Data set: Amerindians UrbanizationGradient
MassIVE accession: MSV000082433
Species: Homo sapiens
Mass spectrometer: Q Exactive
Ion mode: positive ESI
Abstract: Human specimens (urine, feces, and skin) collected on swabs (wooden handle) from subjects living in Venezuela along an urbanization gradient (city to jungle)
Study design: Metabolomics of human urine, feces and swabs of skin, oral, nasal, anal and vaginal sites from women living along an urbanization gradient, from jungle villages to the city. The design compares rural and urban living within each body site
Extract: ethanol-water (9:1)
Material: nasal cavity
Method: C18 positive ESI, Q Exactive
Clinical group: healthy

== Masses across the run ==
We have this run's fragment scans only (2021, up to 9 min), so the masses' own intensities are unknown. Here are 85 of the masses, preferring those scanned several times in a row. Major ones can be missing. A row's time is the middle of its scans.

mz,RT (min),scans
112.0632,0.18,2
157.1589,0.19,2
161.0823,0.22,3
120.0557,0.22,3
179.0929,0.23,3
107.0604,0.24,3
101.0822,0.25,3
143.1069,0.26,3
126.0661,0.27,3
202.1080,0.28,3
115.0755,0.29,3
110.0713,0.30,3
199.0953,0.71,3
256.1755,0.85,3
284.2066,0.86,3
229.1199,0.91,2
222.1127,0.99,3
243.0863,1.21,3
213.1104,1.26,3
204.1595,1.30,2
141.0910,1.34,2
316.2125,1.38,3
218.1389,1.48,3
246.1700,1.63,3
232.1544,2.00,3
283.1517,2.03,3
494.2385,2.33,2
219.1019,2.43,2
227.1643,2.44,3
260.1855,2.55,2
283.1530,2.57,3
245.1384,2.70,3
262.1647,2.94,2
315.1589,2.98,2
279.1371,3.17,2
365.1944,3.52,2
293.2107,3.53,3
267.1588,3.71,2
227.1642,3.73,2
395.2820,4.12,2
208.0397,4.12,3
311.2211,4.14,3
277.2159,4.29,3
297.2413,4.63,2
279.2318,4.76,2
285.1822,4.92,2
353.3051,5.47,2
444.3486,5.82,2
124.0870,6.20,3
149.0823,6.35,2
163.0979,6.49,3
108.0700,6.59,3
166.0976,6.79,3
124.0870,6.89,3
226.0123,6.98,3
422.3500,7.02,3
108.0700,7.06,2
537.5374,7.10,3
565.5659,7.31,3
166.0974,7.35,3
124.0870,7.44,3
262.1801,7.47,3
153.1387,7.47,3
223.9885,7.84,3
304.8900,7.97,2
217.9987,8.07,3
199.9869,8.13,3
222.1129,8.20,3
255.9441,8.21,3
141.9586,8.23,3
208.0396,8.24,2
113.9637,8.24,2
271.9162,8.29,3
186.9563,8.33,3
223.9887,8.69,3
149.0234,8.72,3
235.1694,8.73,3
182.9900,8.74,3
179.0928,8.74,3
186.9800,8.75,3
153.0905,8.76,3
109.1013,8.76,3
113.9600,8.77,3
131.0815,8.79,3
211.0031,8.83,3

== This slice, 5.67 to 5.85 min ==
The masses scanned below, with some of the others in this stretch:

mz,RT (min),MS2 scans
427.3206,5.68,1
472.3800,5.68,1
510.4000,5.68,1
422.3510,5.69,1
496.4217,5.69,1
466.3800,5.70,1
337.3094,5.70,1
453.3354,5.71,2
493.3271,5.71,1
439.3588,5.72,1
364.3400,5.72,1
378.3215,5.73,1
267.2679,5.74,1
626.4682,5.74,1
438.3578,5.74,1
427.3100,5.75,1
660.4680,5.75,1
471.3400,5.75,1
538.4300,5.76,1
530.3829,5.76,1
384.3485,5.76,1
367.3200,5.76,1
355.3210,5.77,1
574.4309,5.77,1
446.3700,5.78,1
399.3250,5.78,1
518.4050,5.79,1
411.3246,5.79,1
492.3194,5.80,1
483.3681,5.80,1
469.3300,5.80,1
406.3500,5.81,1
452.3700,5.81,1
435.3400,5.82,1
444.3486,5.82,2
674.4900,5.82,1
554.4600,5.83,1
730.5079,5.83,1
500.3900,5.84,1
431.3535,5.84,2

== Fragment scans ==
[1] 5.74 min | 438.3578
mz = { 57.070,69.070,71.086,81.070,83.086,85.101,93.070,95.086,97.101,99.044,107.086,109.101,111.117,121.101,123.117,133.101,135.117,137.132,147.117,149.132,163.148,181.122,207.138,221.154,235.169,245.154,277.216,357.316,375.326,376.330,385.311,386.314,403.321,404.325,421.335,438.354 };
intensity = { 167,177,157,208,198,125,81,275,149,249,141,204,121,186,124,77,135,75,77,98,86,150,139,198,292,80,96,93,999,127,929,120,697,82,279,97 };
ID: C26H48NO4+; most likely C26H44O4 as [M+NH4]+. No structure assigned. Estimated probability 0.97.
Fragment ions:
- 57.070 C4H9+
- 69.070 C5H9+
- 71.086 C5H11+
- 81.070 C6H9+
- 83.086 C6H11+
- 85.101 C6H13+
- 93.070 C7H9+
- 95.086 C7H11+
- 97.101 C7H13+
- 99.044 C5H7O2+
- 107.086 C8H11+
- 109.101 C8H13+
- 111.117 C8H15+
- 123.117 C9H15+
- 133.101 C10H13+
- 135.117 C10H15+
- 137.132 C10H17+
- 147.117 C11H15+
- 149.132 C11H17+
- 163.148 C12H19+
- 181.122 C11H17O2+
- 207.138 C13H19O2+
- 221.154 C14H21O2+
- 235.169 C15H23O2+
- 277.216 C18H29O2+ (C8H19NO2 lost)
- 357.316 C25H41O+
- 375.326 C25H43O2+ (CH5NO2 lost)
- 385.311 C26H41O2+ (2 H2O + NH3 lost)
- 403.321 C26H43O3+ (H2O + NH3 lost)
- 438.354 C26H48NO4+ precursor

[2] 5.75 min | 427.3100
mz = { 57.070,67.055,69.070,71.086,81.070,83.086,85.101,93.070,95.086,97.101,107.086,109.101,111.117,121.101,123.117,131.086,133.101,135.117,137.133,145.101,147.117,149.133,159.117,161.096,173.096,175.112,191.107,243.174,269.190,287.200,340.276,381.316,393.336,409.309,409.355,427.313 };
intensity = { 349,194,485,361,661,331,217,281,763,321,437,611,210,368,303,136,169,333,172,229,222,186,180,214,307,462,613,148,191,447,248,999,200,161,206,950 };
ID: Fragments with one fitting formula: 159.117 C12H15+, 149.133 C11H17+, 147.117 C11H15+, 145.101 C11H13+, 137.133 C10H17+, 135.117 C10H15+, 133.101 C10H13+, 131.086 C10H11+, 123.117 C9H15+, 111.117 C8H15+, 109.101 C8H13+, 107.086 C8H11+, 97.101 C7H13+, 95.086 C7H11+, 93.070 C7H9+, 85.101 C6H13+, 83.086 C6H11+, 81.070 C6H9+, 71.086 C5H11+, 69.070 C5H9+, 67.055 C5H7+, 57.070 C4H9+.

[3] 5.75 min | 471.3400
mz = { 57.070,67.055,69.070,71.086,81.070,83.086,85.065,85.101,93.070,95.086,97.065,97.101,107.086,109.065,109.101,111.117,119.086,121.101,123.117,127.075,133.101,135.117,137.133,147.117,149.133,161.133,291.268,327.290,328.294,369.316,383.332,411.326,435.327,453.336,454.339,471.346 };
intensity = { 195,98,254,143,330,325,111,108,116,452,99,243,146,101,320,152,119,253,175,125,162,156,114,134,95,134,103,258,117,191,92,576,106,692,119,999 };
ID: Fragments with one fitting formula: 161.133 C12H17+, 149.133 C11H17+, 147.117 C11H15+, 137.133 C10H17+, 135.117 C10H15+, 133.101 C10H13+, 123.117 C9H15+, 119.086 C9H11+, 111.117 C8H15+, 109.101 C8H13+, 107.086 C8H11+, 97.101 C7H13+, 95.086 C7H11+, 93.070 C7H9+, 85.101 C6H13+, 83.086 C6H11+, 81.070 C6H9+, 71.086 C5H11+, 69.070 C5H9+, 67.055 C5H7+, 57.070 C4H9+.

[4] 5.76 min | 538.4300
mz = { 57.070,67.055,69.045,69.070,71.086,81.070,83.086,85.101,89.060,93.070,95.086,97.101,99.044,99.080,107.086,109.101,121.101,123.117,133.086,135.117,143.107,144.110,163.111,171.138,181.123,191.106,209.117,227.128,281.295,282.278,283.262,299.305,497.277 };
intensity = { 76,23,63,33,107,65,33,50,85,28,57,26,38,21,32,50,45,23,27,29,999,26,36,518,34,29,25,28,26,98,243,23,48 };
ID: Ranked ion formulas (unconfirmed): C32H60NO3S+ 0.62. If C32H60NO3S+: assigned product ions: 283.262 C18H35O2+, 282.278 C18H36NO+, 171.138 C10H19O2+, 143.107 C8H15O2+, 109.101 C8H13+, 95.086 C7H11+, 85.101 C6H13+, 81.070 C6H9+, 71.086 C5H11+, 57.070 C4H9+.

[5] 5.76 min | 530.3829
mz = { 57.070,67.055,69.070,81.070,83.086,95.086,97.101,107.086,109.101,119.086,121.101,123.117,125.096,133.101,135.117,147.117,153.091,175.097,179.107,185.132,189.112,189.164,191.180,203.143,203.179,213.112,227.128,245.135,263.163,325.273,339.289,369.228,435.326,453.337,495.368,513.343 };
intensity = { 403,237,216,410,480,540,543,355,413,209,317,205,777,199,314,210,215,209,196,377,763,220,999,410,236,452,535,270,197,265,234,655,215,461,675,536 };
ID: The ion is C32H52NO5+. A better scan would help confirm this. Estimated probability 0.94.
Fragment ions:
- 57.070 C4H9+
- 67.055 C5H7+
- 69.070 C5H9+
- 81.070 C6H9+
- 83.086 C6H11+
- 95.086 C7H11+
- 97.101 C7H13+
- 107.086 C8H11+
- 109.101 C8H13+
- 119.086 C9H11+
- 123.117 C9H15+
- 133.101 C10H13+
- 135.117 C10H15+
- 147.117 C11H15+
- 153.091 C9H13O2+
- 175.097 C8H15O4+
- 179.107 C11H15O2+
- 185.132 C14H17+
- 189.112 C9H17O4+
- 189.164 C14H21+
- 191.180 C14H23+
- 203.143 C14H19O+
- 203.179 C15H23+
- 213.112 C11H17O4+
- 227.128 C12H19O4+
- 263.163 C16H23O3+
- 325.273 C20H37O3+
- 339.289 C21H39O3+ (C11H13NO2 lost)
- 435.326 C30H43O2+
- 453.337 C30H45O3+ (C2H7NO2 lost)
- 495.368 C32H49NO3+•

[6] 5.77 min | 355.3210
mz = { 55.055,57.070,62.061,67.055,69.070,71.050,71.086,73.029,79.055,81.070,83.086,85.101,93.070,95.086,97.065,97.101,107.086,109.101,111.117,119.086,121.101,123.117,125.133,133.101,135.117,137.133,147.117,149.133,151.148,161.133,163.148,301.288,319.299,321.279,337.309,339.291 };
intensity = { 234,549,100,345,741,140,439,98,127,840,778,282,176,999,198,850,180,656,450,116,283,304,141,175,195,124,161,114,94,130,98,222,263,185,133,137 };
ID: C22H43O3+; most likely C22H42O3 as [M+H]+. No structure assigned. Estimated probability 0.88.
Fragment ions:
- 55.055 C4H7+
- 57.070 C4H9+
- 67.055 C5H7+
- 69.070 C5H9+
- 71.050 C4H7O+
- 71.086 C5H11+
- 73.029 C3H5O2+
- 79.055 C6H7+
- 81.070 C6H9+
- 83.086 C6H11+
- 85.101 C6H13+
- 93.070 C7H9+
- 95.086 C7H11+
- 97.065 C6H9O+
- 97.101 C7H13+
- 107.086 C8H11+
- 109.101 C8H13+
- 111.117 C8H15+
- 119.086 C9H11+
- 123.117 C9H15+
- 125.133 C9H17+
- 133.101 C10H13+
- 135.117 C10H15+
- 137.133 C10H17+
- 147.117 C11H15+
- 149.133 C11H17+
- 151.148 C11H19+
- 161.133 C12H17+
- 163.148 C12H19+
- 301.288 C22H37+ (3 H2O lost)
- 319.299 C22H39O+ (2 H2O lost)
- 321.279 C21H37O2+
- 337.309 C22H41O2+ (H2O lost)
- 339.291 C21H39O3+ (CH4 lost)

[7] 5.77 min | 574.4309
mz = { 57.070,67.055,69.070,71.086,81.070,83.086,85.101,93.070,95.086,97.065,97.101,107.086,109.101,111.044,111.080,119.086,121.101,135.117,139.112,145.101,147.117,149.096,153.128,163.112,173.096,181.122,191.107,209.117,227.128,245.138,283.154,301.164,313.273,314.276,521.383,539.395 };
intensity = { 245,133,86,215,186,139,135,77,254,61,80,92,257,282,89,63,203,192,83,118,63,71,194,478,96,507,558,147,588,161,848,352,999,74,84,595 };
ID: Tentative composition C31H60NO8+.
Fragment ions:
- 57.070 C4H9+
- 67.055 C5H7+
- 69.070 C5H9+
- 71.086 C5H11+
- 81.070 C6H9+
- 83.086 C6H11+
- 85.101 C6H13+
- 93.070 C7H9+
- 95.086 C7H11+
- 97.065 C6H9O+
- 97.101 C7H13+
- 107.086 C8H11+
- 109.101 C8H13+
- 111.044 C6H7O2+
- 111.080 C7H11O+
- 119.086 C9H11+
- 135.117 C10H15+
- 139.112 C9H15O+
- 145.101 C11H13+
- 147.117 C11H15+
- 149.096 C10H13O+
- 153.128 C10H17O+
- 163.112 C11H15O+
- 173.096 C12H13O+
- 181.122 C11H17O2+
- 191.107 C12H15O2+
- 209.117 C12H17O3+
- 227.128 C12H19O4+
- 245.138 C12H21O5+
- 283.154 C15H23O5+
- 301.164 C15H25O6+
- 313.273 C19H37O3+
- 521.383 C31H53O6+ (2 H2O + NH3 lost)
- 539.395 C31H55O7+ (H2O + NH3 lost)

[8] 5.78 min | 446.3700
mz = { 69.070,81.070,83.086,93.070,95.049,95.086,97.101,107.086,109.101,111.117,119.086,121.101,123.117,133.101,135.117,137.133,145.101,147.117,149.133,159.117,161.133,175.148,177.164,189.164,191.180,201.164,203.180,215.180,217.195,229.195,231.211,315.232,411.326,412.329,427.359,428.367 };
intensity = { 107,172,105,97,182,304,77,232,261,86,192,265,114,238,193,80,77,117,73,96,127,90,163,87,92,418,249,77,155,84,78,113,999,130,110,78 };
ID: Fragments with one fitting formula: 161.133 C12H17+, 159.117 C12H15+, 149.133 C11H17+, 147.117 C11H15+, 145.101 C11H13+, 137.133 C10H17+, 135.117 C10H15+, 133.101 C10H13+, 123.117 C9H15+, 119.086 C9H11+, 111.117 C8H15+, 109.101 C8H13+, 107.086 C8H11+, 97.101 C7H13+, 95.086 C7H11+, 93.070 C7H9+, 83.086 C6H11+, 81.070 C6H9+, 69.070 C5H9+.

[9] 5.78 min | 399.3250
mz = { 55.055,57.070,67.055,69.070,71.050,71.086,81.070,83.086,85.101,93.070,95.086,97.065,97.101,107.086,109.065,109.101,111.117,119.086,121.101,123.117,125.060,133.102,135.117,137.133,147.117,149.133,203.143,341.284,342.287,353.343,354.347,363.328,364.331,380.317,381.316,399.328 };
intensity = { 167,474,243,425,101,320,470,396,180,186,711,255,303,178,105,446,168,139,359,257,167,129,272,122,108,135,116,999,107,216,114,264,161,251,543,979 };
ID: Tentative composition C27H43O2+. Estimated probability 0.83.
Fragment ions:
- 55.055 C4H7+
- 57.070 C4H9+
- 67.055 C5H7+
- 69.070 C5H9+
- 71.050 C4H7O+
- 71.086 C5H11+
- 81.070 C6H9+
- 83.086 C6H11+
- 85.101 C6H13+
- 93.070 C7H9+
- 95.086 C7H11+
- 97.065 C6H9O+
- 97.101 C7H13+
- 107.086 C8H11+
- 109.065 C7H9O+
- 109.101 C8H13+
- 111.117 C8H15+
- 119.086 C9H11+
- 123.117 C9H15+
- 125.060 C7H9O2+
- 133.102 C10H13+
- 135.117 C10H15+
- 137.133 C10H17+
- 147.117 C11H15+
- 149.133 C11H17+
- 203.143 C14H19O+ (C13H24O lost)
- 341.284 C24H37O+ (C3H6O lost)
- 381.316 C27H41O+ (H2O lost)
- 399.328 C27H43O2+ precursor

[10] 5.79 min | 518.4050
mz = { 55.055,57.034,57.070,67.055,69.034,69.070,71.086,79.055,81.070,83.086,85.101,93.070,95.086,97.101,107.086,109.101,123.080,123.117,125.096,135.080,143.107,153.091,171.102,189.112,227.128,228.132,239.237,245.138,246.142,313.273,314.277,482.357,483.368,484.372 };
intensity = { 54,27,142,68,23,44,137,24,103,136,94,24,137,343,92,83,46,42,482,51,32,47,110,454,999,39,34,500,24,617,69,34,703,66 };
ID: Tentative composition C28H56NO7+.
Fragment ions:
- 55.055 C4H7+
- 57.070 C4H9+
- 67.055 C5H7+
- 69.070 C5H9+
- 71.086 C5H11+
- 81.070 C6H9+
- 83.086 C6H11+
- 85.101 C6H13+
- 95.086 C7H11+
- 97.101 C7H13+
- 107.086 C8H11+
- 109.101 C8H13+
- 123.080 C8H11O+
- 123.117 C9H15+
- 135.080 C9H11O+
- 153.091 C9H13O2+
- 171.102 C9H15O3+
- 189.112 C9H17O4+
- 227.128 C12H19O4+
- 245.138 C12H21O5+
- 313.273 C19H37O3+
- 483.368 C28H51O6+ (H2O + NH3 lost)

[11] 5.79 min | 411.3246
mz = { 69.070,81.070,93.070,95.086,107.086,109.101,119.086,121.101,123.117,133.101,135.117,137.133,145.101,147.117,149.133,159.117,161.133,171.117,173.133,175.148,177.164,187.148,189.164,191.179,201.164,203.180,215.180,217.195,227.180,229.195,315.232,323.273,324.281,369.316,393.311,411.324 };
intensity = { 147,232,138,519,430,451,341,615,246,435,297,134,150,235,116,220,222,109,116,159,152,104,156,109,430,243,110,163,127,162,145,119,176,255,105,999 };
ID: The ion is C28H43O2+. Estimated probability 1.00.
Fragment ions:
- 69.070 C5H9+
- 81.070 C6H9+
- 93.070 C7H9+
- 95.086 C7H11+
- 107.086 C8H11+
- 109.101 C8H13+
- 119.086 C9H11+
- 123.117 C9H15+
- 133.101 C10H13+
- 135.117 C10H15+
- 137.133 C10H17+
- 145.101 C11H13+
- 147.117 C11H15+
- 149.133 C11H17+
- 159.117 C12H15+
- 161.133 C12H17+
- 171.117 C13H15+
- 173.133 C13H17+
- 175.148 C13H19+
- 177.164 C13H21+
- 187.148 C14H19+
- 189.164 C14H21+
- 191.179 C14H23+
- 201.164 C15H21+
- 203.180 C15H23+
- 215.180 C16H23+ (C12H20O2 lost)
- 217.195 C16H25+ (C12H18O2 lost)
- 227.180 C17H23+ (C11H20O2 lost)
- 229.195 C17H25+ (C11H18O2 lost)
- 315.232 C21H31O2+ (C7H12 lost)
- 323.273 C24H35+ (C4H8O2 lost)
- 324.281 C24H36+•
- 369.316 C26H41O+ (C2H2O lost)
- 411.324 C28H43O2+ precursor

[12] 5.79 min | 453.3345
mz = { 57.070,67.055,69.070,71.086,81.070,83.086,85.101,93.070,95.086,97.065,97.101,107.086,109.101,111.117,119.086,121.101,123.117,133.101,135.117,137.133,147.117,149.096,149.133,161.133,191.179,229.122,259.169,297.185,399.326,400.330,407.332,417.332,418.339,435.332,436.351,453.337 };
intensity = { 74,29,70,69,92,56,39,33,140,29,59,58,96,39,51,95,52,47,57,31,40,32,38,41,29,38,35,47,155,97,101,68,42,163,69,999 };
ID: Tentative composition C30H45O3+. Estimated probability 0.84.
Fragment ions:
- 57.070 C4H9+
- 67.055 C5H7+
- 69.070 C5H9+
- 71.086 C5H11+
- 81.070 C6H9+
- 83.086 C6H11+
- 85.101 C6H13+
- 93.070 C7H9+
- 95.086 C7H11+
- 97.065 C6H9O+
- 97.101 C7H13+
- 107.086 C8H11+
- 109.101 C8H13+
- 111.117 C8H15+
- 119.086 C9H11+
- 123.117 C9H15+
- 133.101 C10H13+
- 135.117 C10H15+
- 137.133 C10H17+
- 147.117 C11H15+
- 149.096 C10H13O+
- 149.133 C11H17+
- 161.133 C12H17+
- 191.179 C14H23+
- 229.122 C15H17O2+
- 259.169 C17H23O2+ (C13H22O lost)
- 297.185 C20H25O2+ (C10H20O lost)
- 399.326 C27H43O2+ (C3H2O lost)
- 407.332 C29H43O+ (CH2O2 lost)
- 453.337 C30H45O3+ precursor

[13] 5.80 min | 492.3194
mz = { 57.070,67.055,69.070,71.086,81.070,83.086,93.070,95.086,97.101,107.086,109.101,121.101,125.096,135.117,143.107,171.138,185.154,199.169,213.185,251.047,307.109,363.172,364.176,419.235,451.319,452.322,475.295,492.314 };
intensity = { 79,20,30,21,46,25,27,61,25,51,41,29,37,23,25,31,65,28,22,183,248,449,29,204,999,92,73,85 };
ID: Fragments with one fitting formula: 107.086 C8H11+, 95.086 C7H11+, 57.070 C4H9+. Ranked ion formulas (unconfirmed): C30H42N3O3+ 0.13.

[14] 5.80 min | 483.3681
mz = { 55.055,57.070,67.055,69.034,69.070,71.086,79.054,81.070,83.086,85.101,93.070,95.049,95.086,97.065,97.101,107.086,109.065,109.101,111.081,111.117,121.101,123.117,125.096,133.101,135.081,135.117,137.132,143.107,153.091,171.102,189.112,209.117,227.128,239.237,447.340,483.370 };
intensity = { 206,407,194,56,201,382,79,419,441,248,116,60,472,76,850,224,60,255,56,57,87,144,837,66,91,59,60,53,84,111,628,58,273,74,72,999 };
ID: Tentative composition C28H51O6+. Possibly formed in the source. Estimated probability 0.89.
Fragment ions:
- 55.055 C4H7+
- 57.070 C4H9+
- 67.055 C5H7+
- 69.034 C4H5O+
- 69.070 C5H9+
- 71.086 C5H11+
- 79.054 C6H7+
- 81.070 C6H9+
- 83.086 C6H11+
- 85.101 C6H13+
- 93.070 C7H9+
- 95.049 C6H7O+
- 95.086 C7H11+
- 97.065 C6H9O+
- 97.101 C7H13+
- 107.086 C8H11+
- 109.065 C7H9O+
- 109.101 C8H13+
- 111.081 C7H11O+
- 111.117 C8H15+
- 123.117 C9H15+
- 133.101 C10H13+
- 135.081 C9H11O+
- 135.117 C10H15+
- 137.132 C10H17+
- 143.107 C8H15O2+
- 153.091 C9H13O2+
- 171.102 C9H15O3+
- 189.112 C9H17O4+
- 209.117 C12H17O3+
- 227.128 C12H19O4+
- 239.237 C16H31O+
- 483.370 C28H51O6+ precursor

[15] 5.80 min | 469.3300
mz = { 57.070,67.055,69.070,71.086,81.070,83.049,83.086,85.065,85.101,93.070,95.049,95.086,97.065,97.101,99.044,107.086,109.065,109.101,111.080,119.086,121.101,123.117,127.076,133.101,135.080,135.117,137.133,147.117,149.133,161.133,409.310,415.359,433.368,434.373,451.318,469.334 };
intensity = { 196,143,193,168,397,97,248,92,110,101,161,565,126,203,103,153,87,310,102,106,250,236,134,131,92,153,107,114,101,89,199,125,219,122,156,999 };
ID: Losses from the precursor: C2H4O2 to 409.310. Ranked ion formulas (unconfirmed): C30H45O4+ 0.83; C28H46NaO4+ 0.12. If C30H45O4+: assigned ions: 409.310 C28H41O2+, 161.133 C12H17+, 149.133 C11H17+, 147.117 C11H15+, 137.133 C10H17+, 135.117 C10H15+, 135.080 C9H11O+, 133.101 C10H13+, 127.076 C7H11O2+, 123.117 C9H15+, 119.086 C9H11+, 111.080 C7H11O+, 109.101 C8H13+, 109.065 C7H9O+, 107.086 C8H11+, 99.044 C5H7O2+, 97.101 C7H13+, 97.065 C6H9O+, 95.086 C7H11+, 95.049 C6H7O+, 93.070 C7H9+, 85.101 C6H13+, 85.065 C5H9O+, 83.086 C6H11+, 83.049 C5H7O+, 81.070 C6H9+, 71.086 C5H11+, 69.070 C5H9+, 67.055 C5H7+, 57.070 C4H9+. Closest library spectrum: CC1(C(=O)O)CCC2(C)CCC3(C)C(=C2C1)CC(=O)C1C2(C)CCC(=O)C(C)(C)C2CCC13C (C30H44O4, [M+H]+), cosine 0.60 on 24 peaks; too weak to name it.

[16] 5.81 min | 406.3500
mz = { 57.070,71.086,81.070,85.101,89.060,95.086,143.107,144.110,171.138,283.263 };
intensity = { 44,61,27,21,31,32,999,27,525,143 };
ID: Tentative composition C22H48NO5+. A better scan would help confirm this. Estimated probability 0.67.
Chance of each structure for C22H44O5 [M+NH4]+:
- 2-[2-(2-decoxyethoxy)ethoxy]ethyl hexanoate, CCCCCCCCCCOCCOCCOCCOC(=O)CCCCC 39%
- not listed 61%
Fragment ions:
- 57.070 C4H9+
- 71.086 C5H11+
- 143.107 C8H15O2+
- 171.138 C10H19O2+

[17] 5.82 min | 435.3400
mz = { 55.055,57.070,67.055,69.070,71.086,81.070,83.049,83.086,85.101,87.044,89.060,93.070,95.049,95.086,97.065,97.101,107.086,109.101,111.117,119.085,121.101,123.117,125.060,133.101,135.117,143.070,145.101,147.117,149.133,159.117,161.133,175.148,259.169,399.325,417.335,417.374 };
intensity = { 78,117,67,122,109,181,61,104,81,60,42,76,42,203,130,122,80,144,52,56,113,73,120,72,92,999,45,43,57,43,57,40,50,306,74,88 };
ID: Fragments with one fitting formula: 161.133 C12H17+, 149.133 C11H17+, 135.117 C10H15+, 133.101 C10H13+, 123.117 C9H15+, 119.085 C9H11+, 111.117 C8H15+, 109.101 C8H13+, 107.086 C8H11+, 97.101 C7H13+, 95.086 C7H11+, 93.070 C7H9+, 87.044 C4H7O2+, 85.101 C6H13+, 83.086 C6H11+, 81.070 C6H9+, 71.086 C5H11+, 69.070 C5H9+, 67.055 C5H7+, 57.070 C4H9+, 55.055 C4H7+.

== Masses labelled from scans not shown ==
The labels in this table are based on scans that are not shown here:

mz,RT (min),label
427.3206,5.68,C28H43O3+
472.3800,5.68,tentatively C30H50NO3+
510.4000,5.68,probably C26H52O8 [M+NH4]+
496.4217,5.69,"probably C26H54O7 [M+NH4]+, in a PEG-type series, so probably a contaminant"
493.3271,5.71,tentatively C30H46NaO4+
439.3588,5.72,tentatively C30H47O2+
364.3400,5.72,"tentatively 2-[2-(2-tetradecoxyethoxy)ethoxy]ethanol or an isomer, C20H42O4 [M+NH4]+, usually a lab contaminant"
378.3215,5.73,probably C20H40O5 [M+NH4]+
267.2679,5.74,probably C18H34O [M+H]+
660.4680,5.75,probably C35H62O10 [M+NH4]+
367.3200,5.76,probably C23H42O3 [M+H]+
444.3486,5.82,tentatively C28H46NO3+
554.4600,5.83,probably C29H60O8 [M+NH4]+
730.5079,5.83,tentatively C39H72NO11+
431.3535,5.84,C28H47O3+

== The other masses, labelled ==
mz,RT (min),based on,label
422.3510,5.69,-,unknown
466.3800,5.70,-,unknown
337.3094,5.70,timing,probably [M+H-H2O]+ of the molecule that gives 355.3210 (C22H42O3)
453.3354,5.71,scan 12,tentatively C30H45O3+
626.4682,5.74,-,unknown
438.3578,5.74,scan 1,probably C26H44O4 [M+NH4]+
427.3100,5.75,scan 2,unknown
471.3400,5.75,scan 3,unknown
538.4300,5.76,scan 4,unknown
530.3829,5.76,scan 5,probably C32H52NO5+
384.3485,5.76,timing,probably [M+NH4]+ of the molecule that gives 367.3200 (C23H42O3)
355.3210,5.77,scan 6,probably C22H42O3 [M+H]+
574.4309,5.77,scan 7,tentatively C31H60NO8+
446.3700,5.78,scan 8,unknown
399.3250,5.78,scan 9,tentatively C27H43O2+
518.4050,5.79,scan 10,tentatively C28H56NO7+
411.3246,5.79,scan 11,C28H43O2+
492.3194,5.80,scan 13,unknown
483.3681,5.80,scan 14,tentatively C28H51O6+
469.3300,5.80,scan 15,unknown
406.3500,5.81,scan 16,tentatively C22H48NO5+
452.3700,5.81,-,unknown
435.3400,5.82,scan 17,unknown
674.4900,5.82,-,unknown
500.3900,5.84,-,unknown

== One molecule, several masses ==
- At 5.76 min, 2 masses probably come from one molecule, C23H42O3: 367.3200 [M+H]+ and 384.3485 [M+NH4]+.
- At 5.77 min, 2 masses probably come from one molecule, C22H42O3: 355.3210 [M+H]+ and 337.3094 [M+H-H2O]+.